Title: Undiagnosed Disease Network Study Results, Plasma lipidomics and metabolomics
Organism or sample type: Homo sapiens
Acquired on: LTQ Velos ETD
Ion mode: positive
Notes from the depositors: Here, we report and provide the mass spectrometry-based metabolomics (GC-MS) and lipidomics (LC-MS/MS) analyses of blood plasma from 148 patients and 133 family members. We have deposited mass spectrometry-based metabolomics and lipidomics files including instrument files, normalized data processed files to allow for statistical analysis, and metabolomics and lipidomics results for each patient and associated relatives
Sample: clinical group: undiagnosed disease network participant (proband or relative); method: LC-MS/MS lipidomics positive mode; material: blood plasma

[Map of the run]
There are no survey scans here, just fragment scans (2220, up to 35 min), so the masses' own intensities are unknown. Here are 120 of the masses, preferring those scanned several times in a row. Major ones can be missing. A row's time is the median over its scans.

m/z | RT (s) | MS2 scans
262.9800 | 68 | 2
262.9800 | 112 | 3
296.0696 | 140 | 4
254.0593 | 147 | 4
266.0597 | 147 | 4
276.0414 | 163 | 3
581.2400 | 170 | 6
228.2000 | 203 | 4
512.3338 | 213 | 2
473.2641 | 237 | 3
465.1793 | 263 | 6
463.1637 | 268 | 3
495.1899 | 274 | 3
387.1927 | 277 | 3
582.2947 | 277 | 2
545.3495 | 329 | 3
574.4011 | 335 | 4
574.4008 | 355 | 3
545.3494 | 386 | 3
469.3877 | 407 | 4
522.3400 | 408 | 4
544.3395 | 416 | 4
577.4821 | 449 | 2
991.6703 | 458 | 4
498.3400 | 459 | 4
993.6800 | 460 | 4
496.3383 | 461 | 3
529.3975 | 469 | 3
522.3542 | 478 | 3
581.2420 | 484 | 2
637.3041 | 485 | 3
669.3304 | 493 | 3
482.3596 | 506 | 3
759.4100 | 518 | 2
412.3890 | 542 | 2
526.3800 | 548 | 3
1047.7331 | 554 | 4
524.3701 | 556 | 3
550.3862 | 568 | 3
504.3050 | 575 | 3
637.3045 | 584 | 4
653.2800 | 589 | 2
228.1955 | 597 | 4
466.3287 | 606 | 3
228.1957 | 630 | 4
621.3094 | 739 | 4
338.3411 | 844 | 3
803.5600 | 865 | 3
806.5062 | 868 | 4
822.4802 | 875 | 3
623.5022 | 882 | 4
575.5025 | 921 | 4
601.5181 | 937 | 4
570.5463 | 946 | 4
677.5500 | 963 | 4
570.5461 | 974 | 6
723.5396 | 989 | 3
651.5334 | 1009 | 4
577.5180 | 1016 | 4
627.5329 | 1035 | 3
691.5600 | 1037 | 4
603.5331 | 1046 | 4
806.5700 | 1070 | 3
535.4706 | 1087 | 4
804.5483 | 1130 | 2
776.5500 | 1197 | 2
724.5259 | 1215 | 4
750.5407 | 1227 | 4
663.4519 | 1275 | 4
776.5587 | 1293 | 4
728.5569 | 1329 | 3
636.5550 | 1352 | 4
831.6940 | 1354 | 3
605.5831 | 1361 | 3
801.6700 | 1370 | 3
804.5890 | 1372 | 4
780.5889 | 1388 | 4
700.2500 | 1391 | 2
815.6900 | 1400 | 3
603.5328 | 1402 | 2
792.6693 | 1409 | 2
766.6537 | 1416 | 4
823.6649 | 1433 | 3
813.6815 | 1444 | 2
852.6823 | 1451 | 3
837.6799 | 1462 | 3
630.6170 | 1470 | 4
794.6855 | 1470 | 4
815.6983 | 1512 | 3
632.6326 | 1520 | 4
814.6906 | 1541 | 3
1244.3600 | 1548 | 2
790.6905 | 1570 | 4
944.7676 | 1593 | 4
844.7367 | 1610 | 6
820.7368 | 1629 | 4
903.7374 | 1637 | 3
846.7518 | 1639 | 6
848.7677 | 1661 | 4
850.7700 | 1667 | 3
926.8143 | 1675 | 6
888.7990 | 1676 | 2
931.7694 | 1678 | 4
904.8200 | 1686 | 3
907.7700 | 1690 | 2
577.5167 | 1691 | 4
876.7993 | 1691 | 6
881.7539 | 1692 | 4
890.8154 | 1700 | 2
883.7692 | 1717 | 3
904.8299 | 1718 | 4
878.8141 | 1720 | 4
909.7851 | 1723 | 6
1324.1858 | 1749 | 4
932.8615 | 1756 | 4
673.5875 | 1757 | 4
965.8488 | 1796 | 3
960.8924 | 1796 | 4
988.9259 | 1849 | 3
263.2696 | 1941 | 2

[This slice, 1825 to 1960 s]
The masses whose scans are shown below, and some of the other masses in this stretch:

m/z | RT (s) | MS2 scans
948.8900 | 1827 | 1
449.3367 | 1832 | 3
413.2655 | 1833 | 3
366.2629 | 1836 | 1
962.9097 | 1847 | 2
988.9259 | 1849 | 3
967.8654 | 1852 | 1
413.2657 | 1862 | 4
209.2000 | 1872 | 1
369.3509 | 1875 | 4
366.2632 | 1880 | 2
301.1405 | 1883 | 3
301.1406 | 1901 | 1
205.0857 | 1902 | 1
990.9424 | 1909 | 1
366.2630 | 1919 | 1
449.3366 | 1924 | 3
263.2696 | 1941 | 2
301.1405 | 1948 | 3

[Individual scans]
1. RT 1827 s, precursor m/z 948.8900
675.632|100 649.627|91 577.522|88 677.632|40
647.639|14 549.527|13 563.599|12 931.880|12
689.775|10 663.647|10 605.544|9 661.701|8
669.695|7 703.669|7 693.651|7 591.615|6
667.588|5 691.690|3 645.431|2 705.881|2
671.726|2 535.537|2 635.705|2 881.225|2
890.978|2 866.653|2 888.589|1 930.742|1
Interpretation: Best ion formula, uncertain: C60H118NO6+.

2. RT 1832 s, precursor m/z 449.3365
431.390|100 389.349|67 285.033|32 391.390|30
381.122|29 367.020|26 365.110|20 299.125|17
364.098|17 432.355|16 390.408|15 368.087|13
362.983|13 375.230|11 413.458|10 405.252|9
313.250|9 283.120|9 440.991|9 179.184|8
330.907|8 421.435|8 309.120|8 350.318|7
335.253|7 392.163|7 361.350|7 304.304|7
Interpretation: Best ion formula, uncertain: C26H45N2O4+. This scan alone may not settle the call. Some main peaks are unassigned, so the spectrum may be mixed.

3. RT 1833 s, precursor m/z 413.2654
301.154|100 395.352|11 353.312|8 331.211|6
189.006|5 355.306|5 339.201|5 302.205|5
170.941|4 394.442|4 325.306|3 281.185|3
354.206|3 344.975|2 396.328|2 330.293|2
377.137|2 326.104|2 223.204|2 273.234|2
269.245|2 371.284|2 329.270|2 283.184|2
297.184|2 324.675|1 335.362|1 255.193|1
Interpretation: Best ion formula, uncertain: C24H38NaO4+. This scan alone may not settle the call. Some main peaks are unassigned, so the spectrum may be mixed.

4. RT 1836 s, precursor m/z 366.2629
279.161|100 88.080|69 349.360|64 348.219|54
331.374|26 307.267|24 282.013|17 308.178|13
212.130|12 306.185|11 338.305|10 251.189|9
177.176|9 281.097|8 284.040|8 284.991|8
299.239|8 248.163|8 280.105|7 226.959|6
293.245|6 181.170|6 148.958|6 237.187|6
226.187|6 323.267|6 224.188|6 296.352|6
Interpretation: Best ion formula, uncertain: C21H36NO4+. This scan alone may not settle the call. Some main peaks are unassigned, so the spectrum may be mixed.

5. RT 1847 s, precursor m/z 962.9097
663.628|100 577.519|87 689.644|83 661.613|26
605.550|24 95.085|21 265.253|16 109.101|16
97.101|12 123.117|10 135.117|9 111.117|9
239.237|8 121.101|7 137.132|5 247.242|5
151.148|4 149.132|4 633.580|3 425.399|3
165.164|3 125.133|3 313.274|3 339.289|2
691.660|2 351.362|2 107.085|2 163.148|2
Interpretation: triacylglycerol; TG 58:1; C61H116O6; [M+NH4]+.

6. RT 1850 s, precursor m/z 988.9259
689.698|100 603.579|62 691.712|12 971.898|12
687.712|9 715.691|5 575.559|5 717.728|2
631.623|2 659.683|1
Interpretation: Best ion formula, uncertain: C63H122NO6+.

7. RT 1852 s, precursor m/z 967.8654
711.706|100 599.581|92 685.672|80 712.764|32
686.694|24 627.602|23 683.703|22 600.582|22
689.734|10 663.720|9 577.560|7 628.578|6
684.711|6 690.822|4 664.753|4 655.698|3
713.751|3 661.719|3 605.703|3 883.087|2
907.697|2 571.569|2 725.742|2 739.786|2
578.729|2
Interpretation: Comes out with scan 5, and the two masses fit one molecule, C61H116O6, as [M+NH4]+ there and [M+Na]+ here. From this scan alone: Best ion formula, uncertain: C63H115O6+. This scan alone may not settle the call.

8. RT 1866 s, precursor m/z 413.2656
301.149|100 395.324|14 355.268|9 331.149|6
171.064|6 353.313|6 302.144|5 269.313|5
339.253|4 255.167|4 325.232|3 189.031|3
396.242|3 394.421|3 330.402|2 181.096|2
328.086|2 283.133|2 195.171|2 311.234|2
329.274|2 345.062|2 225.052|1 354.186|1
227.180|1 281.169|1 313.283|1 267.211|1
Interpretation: Best ion formula, uncertain: C24H38NaO4+. This scan alone may not settle the call. Some main peaks are unassigned, so the spectrum may be mixed.

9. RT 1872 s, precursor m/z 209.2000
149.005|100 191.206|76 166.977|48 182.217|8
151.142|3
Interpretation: Reads as siloxane background ion. This scan alone may not settle the call.

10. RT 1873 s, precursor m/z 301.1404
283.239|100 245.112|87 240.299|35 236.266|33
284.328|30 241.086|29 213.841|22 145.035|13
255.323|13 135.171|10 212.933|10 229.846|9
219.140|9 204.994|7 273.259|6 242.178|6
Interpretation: Best ion formula, uncertain: C16H22NaO4+. This scan alone may not settle the call. Some main peaks are unassigned, so the spectrum may be mixed.

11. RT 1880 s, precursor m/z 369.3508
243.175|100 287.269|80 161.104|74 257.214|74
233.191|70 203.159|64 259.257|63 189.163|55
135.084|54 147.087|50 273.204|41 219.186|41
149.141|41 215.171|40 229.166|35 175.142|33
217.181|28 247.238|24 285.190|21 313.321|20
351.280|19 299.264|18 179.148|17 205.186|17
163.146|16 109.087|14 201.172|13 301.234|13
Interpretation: Best ion formula, uncertain: C27H45+. This scan alone may not settle the call. Some main peaks are unassigned, so the spectrum may be mixed.

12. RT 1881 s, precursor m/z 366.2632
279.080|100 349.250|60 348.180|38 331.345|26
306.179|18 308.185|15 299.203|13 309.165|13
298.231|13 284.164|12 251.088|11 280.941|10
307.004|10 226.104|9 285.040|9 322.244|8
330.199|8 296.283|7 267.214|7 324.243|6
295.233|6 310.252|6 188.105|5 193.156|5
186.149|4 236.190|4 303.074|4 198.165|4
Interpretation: Best ion formula, uncertain: C21H36NO4+. Some main peaks are unassigned, so the spectrum may be mixed.

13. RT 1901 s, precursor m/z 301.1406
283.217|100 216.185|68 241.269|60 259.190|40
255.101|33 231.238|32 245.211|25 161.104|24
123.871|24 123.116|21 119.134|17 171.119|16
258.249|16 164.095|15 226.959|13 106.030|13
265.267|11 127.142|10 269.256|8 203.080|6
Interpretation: Best ion formula, uncertain: C16H22NaO4+. This scan alone may not settle the call. Some main peaks are unassigned, so the spectrum may be mixed.

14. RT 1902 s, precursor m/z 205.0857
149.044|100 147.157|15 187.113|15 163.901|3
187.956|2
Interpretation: Best ion formula, uncertain: C12H13O3+. This scan alone may not settle the call. Some main peaks are unassigned, so the spectrum may be mixed.

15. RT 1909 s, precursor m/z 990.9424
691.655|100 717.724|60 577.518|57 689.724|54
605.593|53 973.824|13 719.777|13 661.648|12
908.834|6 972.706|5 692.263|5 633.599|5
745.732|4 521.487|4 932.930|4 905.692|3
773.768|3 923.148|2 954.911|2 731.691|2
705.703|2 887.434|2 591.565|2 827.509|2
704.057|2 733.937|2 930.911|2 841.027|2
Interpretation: Best ion formula, uncertain: C63H124NO6+.

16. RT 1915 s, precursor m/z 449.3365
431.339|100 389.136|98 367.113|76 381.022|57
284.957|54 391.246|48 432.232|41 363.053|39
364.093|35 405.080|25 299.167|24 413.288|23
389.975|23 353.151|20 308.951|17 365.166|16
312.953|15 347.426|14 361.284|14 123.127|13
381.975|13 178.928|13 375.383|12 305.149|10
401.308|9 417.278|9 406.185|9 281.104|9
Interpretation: Best ion formula, uncertain: C26H45N2O4+. This scan alone may not settle the call. Some main peaks are unassigned, so the spectrum may be mixed.

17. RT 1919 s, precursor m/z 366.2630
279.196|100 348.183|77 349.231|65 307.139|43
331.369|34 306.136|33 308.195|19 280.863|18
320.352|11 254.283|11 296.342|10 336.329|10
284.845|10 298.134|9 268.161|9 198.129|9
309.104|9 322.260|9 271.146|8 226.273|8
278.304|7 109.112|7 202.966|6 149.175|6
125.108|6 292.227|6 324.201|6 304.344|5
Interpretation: Best ion formula, uncertain: C21H36NO4+. Some main peaks are unassigned, so the spectrum may be mixed.

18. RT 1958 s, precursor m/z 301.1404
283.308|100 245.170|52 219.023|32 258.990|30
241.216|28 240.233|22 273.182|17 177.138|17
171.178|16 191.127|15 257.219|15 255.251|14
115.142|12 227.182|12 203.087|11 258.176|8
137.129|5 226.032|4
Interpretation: Best ion formula, uncertain: C16H22NaO4+. This scan alone may not settle the call. Some main peaks are unassigned, so the spectrum may be mixed.

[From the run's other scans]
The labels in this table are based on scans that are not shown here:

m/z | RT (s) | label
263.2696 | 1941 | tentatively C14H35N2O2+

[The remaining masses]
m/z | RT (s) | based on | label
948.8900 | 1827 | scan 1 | tentatively C60H118NO6+
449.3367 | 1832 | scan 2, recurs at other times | tentatively C26H45N2O4+ (the spectrum may be mixed) (perhaps background, or a peak's tail)
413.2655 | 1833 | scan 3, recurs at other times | tentatively C24H38NaO4+ (the spectrum may be mixed) (perhaps background, or a peak's tail)
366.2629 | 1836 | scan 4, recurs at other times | tentatively C21H36NO4+ (the spectrum may be mixed) (perhaps background, or a peak's tail)
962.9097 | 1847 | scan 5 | TG 58:1, C61H116O6 [M+NH4]+
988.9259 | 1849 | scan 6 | tentatively C63H122NO6+
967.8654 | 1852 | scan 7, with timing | tentatively C63H115O6+, though it may just be [M+Na]+ of the molecule that gives 962.9097 (TG 58:1)
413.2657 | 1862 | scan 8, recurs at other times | tentatively C24H38NaO4+ (the spectrum may be mixed) (perhaps background, or a peak's tail)
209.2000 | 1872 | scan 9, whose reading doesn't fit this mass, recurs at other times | unassigned (perhaps background, or a peak's tail)
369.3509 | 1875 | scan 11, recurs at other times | tentatively C27H45+ (the spectrum may be mixed) (perhaps background, or a peak's tail)
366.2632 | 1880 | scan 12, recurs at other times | tentatively C21H36NO4+ (the spectrum may be mixed) (perhaps background, or a peak's tail)
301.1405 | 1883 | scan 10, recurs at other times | tentatively C16H22NaO4+ (the spectrum may be mixed) (perhaps background, or a peak's tail)
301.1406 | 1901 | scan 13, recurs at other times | tentatively C16H22NaO4+ (the spectrum may be mixed) (perhaps background, or a peak's tail)
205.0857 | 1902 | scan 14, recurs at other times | tentatively C12H13O3+ (the spectrum may be mixed) (perhaps background, or a peak's tail)
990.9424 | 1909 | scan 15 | tentatively C63H124NO6+
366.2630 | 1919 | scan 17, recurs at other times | tentatively C21H36NO4+ (the spectrum may be mixed) (perhaps background, or a peak's tail)
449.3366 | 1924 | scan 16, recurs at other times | tentatively C26H45N2O4+ (the spectrum may be mixed) (perhaps background, or a peak's tail)
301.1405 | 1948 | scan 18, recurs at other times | tentatively C16H22NaO4+ (the spectrum may be mixed) (perhaps background, or a peak's tail)